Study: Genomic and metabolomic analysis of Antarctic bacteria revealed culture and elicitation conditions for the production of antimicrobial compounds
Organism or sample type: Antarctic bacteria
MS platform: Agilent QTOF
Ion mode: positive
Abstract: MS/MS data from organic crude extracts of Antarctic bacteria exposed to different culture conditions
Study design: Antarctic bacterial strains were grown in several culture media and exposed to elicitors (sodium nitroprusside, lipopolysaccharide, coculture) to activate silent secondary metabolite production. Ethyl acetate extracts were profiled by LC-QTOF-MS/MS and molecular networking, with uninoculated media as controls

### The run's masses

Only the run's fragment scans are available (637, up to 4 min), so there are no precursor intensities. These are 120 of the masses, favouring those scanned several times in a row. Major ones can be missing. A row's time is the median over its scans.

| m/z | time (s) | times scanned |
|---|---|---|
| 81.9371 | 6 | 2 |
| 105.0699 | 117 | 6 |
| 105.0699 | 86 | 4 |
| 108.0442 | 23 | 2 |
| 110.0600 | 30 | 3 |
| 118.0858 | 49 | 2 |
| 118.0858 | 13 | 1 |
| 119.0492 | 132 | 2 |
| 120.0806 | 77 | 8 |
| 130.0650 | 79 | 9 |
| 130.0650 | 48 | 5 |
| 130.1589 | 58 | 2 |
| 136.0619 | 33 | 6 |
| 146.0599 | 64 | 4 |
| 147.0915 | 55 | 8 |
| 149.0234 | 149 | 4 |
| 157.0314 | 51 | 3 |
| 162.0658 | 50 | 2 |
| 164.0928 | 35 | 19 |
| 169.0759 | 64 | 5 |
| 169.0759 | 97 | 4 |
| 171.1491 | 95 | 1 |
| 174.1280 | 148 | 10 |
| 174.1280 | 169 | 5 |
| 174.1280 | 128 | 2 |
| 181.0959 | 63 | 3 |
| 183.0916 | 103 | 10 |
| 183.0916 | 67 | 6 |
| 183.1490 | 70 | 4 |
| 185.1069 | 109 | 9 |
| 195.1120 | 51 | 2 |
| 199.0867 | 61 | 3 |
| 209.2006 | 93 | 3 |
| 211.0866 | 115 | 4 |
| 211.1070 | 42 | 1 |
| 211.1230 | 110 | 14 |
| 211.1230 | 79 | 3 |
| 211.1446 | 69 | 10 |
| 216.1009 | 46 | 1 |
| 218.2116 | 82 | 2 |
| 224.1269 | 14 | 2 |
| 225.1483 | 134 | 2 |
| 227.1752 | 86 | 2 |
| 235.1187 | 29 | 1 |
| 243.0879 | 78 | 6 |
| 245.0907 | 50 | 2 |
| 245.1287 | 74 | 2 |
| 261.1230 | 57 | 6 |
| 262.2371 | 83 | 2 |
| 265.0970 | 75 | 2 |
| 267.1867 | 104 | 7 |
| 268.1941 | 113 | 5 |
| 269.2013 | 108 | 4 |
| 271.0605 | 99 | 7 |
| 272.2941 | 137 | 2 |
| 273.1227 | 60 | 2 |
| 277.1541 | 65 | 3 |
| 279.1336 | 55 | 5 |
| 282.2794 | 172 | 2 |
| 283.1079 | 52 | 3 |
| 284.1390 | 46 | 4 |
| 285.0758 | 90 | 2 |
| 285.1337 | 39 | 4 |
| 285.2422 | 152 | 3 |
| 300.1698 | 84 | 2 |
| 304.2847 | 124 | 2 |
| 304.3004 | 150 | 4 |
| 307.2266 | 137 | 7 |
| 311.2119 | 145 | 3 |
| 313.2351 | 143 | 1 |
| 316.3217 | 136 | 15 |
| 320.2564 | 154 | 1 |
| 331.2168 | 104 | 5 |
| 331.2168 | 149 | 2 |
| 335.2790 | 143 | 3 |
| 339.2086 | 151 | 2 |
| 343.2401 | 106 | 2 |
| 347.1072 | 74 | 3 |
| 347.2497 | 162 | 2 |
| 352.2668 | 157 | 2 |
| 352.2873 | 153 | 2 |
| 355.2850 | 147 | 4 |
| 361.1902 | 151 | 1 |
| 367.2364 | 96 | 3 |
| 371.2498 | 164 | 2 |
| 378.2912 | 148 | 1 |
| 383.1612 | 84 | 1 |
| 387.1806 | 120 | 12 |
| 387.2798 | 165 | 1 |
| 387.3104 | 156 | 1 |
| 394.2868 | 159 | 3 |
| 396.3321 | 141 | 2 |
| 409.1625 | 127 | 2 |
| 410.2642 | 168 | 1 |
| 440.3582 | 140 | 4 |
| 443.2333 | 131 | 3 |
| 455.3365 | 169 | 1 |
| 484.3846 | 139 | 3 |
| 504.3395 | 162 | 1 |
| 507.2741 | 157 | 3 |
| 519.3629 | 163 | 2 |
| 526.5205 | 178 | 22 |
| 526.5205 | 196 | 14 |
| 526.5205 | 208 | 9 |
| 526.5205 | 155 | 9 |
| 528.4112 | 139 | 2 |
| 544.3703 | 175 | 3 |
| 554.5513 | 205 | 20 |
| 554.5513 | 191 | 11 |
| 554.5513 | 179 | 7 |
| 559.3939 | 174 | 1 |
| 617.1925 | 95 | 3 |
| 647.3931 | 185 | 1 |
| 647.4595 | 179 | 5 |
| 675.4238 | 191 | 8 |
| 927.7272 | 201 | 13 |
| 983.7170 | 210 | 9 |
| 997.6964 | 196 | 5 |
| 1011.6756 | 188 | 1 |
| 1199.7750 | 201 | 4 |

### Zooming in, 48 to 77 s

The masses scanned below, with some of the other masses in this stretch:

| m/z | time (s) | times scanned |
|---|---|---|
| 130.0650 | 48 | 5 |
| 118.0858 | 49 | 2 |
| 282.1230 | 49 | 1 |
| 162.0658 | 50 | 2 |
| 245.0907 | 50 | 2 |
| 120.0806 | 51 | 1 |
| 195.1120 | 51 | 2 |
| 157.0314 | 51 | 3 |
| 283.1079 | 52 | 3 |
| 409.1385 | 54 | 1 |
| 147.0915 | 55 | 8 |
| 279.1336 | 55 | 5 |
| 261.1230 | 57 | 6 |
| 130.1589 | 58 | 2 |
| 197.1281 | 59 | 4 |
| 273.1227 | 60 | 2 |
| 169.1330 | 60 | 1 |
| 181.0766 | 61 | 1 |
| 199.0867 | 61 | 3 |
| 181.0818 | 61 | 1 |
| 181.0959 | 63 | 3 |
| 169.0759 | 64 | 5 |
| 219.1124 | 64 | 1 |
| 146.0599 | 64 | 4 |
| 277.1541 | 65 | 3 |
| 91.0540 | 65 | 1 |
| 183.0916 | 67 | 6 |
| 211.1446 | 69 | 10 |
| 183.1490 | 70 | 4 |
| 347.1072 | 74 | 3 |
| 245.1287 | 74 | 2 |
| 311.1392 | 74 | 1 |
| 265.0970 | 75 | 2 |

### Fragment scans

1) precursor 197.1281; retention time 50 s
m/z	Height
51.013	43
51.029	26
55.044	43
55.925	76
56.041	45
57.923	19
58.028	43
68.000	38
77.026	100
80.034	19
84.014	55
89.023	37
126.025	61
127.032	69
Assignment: Ion formula probably C10H17N2O2+. This scan alone may not settle the call. Much of the strong signal is not assigned to this ion.

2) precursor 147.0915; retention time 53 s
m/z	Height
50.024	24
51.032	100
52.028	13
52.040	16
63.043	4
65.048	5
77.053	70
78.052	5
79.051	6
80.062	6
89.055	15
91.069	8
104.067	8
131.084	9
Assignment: The ion is C9H11N2+. This scan alone may not settle the call. Much of the strong signal is not assigned to this ion.

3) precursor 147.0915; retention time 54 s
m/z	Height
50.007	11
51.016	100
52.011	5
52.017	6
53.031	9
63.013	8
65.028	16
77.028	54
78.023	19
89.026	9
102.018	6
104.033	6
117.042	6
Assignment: The ion is C9H11N2+. This scan alone may not settle the call. Much of the strong signal is not assigned to this ion.

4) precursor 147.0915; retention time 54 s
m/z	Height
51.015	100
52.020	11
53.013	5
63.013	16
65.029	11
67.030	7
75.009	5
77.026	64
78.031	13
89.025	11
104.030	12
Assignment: The ion is C9H11N2+. This scan alone may not settle the call. Much of the strong signal is not assigned to this ion.

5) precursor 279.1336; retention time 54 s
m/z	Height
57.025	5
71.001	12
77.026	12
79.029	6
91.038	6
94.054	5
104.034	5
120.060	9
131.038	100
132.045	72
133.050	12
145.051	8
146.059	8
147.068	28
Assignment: The ion is C14H19N2O4+. This scan alone may not settle the call.
Peak assignments:
79.029 C4H3N2+
91.038 C3H7O3+ loss of C11H12N2O
104.034 C3H6NO3+ loss of C11H13NO
132.045 C8H6NO+ loss of C6H13NO3
146.059 C9H8NO+ loss of C5H11NO3

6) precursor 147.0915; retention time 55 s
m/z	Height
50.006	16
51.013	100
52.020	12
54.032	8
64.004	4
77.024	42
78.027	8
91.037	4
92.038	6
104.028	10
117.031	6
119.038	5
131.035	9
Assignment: Ion formula probably C9H11N2+. Another ion of the same compound would help confirm this. Much of the strong signal is not assigned to this ion.

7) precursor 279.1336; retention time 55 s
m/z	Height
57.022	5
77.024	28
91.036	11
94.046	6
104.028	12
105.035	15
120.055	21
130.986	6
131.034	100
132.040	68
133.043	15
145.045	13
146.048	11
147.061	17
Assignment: [M+H]+ of C14H18N2O4, probably alpha-ribazole, Cc1cc2ncn(C3OC(CO)C(O)C3O)c2cc1C. This scan alone may not settle the call.
Peak assignments:
77.024 C2H5O3+
131.034 C5H7O4+ loss of C9H12N2
Ranked candidates for C14H18N2O4 [M+H]+:
alpha-ribazole, Cc1cc2ncn(C3OC(CO)C(O)C3O)c2cc1C, p=0.72
2-(5,6-dimethylbenzimidazol-1-yl)oxane-3,4,5-triol, Cc1cc2ncn(C3OCC(O)C(O)C3O)c2cc1C, p=0.04
none of these, p=0.24

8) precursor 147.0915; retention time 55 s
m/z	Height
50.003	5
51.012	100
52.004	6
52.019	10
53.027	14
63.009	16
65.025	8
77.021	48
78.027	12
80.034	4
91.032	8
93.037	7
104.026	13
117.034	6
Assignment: The ion is C9H11N2+. Another ion of the same compound would help confirm this. Much of the strong signal is not assigned to this ion.

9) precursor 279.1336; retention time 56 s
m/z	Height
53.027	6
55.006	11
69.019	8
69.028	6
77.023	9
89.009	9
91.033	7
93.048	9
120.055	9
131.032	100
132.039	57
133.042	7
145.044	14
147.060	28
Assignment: [M+H]+ of C14H18N2O4, probably alpha-ribazole, Cc1cc2ncn(C3OC(CO)C(O)C3O)c2cc1C. This scan alone may not settle the call.
Peak assignments:
77.023 C2H5O3+
131.032 C5H7O4+ loss of C9H12N2
Ranked candidates for C14H18N2O4 [M+H]+:
alpha-ribazole, Cc1cc2ncn(C3OC(CO)C(O)C3O)c2cc1C, p=0.72
2-(5,6-dimethylbenzimidazol-1-yl)oxane-3,4,5-triol, Cc1cc2ncn(C3OCC(O)C(O)C3O)c2cc1C, p=0.04
none of these, p=0.24

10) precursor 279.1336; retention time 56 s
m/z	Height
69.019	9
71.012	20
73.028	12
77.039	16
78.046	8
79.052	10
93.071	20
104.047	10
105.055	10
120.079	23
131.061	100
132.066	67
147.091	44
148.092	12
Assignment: [M+H]+ of C14H18N2O4, probably alpha-ribazole, Cc1cc2ncn(C3OC(CO)C(O)C3O)c2cc1C.
Peak assignments:
71.012 C3H3O2+
73.028 C3H5O2+
77.039 C6H5+ phenyl
93.071 C7H9+ loss of C7H10N2O4
105.055 C4H9O3+ loss of C10H10N2O
120.079 C8H10N+ loss of C6H9NO4
131.061 C8H7N2+ loss of C6H12O4
132.066 C5H10NO3+ loss of C9H9NO
147.091 C9H11N2+ (*n1cnc2cc(C)c(C)cc21)
Ranked candidates for C14H18N2O4 [M+H]+:
alpha-ribazole, Cc1cc2ncn(C3OC(CO)C(O)C3O)c2cc1C, p=0.75
2-(5,6-dimethylbenzimidazol-1-yl)oxane-3,4,5-triol, Cc1cc2ncn(C3OCC(O)C(O)C3O)c2cc1C, p=0.04
none of these, p=0.21

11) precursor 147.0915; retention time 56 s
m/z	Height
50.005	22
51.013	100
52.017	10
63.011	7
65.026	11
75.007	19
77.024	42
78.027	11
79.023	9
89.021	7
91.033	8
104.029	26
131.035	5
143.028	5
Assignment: The ion is C9H11N2+. Another ion of the same compound would help confirm this. Much of the strong signal is not assigned to this ion.

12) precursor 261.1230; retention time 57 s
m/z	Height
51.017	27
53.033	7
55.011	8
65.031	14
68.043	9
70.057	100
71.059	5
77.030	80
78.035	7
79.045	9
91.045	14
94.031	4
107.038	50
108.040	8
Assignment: Ion formula probably C14H17N2O3+. This scan alone may not settle the call. Much of the strong signal is not assigned to this ion.

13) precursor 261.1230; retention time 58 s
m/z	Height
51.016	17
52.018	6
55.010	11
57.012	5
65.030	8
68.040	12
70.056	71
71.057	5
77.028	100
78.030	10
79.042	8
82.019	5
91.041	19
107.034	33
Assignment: The ion is C14H17N2O3+. This scan alone may not settle the call. Much of the strong signal is not assigned to this ion.

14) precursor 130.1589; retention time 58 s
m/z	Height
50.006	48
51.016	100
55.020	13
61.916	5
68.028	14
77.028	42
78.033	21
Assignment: The ion is C8H20N+. Much of the strong signal is not assigned to this ion.

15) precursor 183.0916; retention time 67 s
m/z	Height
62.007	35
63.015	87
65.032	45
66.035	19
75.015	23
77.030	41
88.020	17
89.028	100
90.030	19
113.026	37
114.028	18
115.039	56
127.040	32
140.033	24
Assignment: Ion formula probably C12H11N2+. This scan alone may not settle the call. Much of the strong signal is not assigned to this ion.

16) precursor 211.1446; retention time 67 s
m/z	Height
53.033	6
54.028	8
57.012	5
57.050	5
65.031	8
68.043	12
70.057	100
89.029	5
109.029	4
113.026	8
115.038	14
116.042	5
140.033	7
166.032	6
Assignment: Ion formula probably C11H19N2O2+. This scan alone may not settle the call. Much of the strong signal is not assigned to this ion.

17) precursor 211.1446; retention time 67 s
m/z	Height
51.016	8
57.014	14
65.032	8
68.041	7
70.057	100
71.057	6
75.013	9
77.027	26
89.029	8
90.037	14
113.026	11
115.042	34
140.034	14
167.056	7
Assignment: Ion formula probably C11H19N2O2+. This scan alone may not settle the call. Much of the strong signal is not assigned to this ion.

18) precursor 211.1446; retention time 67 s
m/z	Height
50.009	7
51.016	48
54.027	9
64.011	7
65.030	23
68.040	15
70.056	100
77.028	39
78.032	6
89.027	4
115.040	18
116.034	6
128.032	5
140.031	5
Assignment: Ion formula probably C11H19N2O2+. This scan alone may not settle the call. Much of the strong signal is not assigned to this ion.

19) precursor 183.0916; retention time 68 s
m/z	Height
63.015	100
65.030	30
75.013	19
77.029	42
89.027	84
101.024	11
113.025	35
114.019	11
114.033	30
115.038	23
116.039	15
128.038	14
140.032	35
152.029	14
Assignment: Ion formula probably C12H11N2+. This scan alone may not settle the call. Much of the strong signal is not assigned to this ion.

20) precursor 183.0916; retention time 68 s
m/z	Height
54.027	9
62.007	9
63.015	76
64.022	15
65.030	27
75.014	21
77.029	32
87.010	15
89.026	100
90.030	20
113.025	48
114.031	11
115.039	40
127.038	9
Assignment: Ion formula probably C12H11N2+. This scan alone may not settle the call. Much of the strong signal is not assigned to this ion.

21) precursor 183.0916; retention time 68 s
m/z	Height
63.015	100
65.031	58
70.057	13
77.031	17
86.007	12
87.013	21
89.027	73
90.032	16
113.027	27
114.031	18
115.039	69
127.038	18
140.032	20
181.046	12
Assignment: Ion formula probably C12H11N2+. This scan alone may not settle the call. Much of the strong signal is not assigned to this ion.

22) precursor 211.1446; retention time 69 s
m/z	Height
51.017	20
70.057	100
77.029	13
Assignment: Ion formula probably C11H19N2O2+. This scan alone may not settle the call. Much of the strong signal is not assigned to this ion.

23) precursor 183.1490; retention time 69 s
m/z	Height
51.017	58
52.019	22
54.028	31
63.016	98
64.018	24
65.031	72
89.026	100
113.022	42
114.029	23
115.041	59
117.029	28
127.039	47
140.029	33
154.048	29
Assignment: Ion formula probably C10H19N2O+. This scan alone may not settle the call. Much of the strong signal is not assigned to this ion.

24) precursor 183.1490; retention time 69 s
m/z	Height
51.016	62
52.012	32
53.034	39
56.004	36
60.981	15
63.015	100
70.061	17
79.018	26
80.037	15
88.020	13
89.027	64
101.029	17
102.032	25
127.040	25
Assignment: Ion formula probably C10H19N2O+. This scan alone may not settle the call. Much of the strong signal is not assigned to this ion.

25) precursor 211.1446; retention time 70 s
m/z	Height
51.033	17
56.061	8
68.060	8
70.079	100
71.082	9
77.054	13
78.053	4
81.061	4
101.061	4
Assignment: Ion formula probably C11H19N2O2+. This scan alone may not settle the call.

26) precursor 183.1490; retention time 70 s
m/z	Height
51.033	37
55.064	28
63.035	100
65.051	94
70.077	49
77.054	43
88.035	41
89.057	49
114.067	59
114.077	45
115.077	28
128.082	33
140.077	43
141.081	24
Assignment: Ion formula probably C10H19N2O+. This scan alone may not settle the call. Much of the strong signal is not assigned to this ion.

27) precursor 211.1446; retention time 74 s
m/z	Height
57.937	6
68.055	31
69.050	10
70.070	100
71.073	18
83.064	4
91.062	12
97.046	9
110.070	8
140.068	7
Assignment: The ion is C11H19N2O2+. This scan alone may not settle the call. Much of the strong signal is not assigned to this ion.

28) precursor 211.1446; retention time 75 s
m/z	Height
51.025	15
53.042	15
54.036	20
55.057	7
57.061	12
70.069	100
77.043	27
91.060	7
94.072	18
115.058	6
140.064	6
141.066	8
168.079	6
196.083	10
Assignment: The ion is C11H19N2O2+. This scan alone may not settle the call. Much of the strong signal is not assigned to this ion.

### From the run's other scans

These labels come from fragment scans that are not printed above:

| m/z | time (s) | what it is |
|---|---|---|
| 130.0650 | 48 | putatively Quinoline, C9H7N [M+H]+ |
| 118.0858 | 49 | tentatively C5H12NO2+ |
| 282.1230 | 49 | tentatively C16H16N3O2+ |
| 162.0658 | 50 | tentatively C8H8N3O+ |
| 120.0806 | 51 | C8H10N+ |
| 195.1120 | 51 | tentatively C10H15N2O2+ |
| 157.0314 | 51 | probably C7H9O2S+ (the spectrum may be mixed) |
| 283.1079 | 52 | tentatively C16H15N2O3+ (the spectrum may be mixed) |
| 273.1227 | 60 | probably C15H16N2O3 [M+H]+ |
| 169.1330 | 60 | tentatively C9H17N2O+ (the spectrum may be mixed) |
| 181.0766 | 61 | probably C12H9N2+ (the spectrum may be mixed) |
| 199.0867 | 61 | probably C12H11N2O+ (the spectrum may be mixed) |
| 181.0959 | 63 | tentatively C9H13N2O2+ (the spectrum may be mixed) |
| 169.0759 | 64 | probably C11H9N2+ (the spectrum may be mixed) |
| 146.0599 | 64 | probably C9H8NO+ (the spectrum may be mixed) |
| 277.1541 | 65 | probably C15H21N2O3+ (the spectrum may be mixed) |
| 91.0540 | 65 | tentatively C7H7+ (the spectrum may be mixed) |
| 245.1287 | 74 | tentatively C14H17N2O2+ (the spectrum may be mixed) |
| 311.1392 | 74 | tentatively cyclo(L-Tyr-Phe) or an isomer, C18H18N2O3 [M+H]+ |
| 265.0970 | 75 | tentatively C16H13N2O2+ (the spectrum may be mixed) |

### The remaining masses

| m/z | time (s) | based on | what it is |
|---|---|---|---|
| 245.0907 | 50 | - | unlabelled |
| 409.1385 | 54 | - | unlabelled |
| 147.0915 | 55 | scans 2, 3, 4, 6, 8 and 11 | probably C9H11N2+ (the spectrum may be mixed) |
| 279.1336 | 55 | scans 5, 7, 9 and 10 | likely alpha-ribazole, C14H18N2O4 [M+H]+ |
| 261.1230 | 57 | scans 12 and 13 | tentatively C14H17N2O3+ (the spectrum may be mixed) |
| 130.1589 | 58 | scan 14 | probably C8H20N+ (the spectrum may be mixed) |
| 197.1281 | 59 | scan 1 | tentatively C10H17N2O2+ (the spectrum may be mixed) |
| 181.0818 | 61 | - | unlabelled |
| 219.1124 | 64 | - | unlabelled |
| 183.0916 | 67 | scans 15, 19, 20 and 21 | tentatively C12H11N2+ (the spectrum may be mixed) |
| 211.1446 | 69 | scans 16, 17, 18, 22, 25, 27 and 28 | tentatively C11H19N2O2+ (the spectrum may be mixed) |
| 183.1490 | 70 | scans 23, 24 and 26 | tentatively C10H19N2O+ (the spectrum may be mixed) |
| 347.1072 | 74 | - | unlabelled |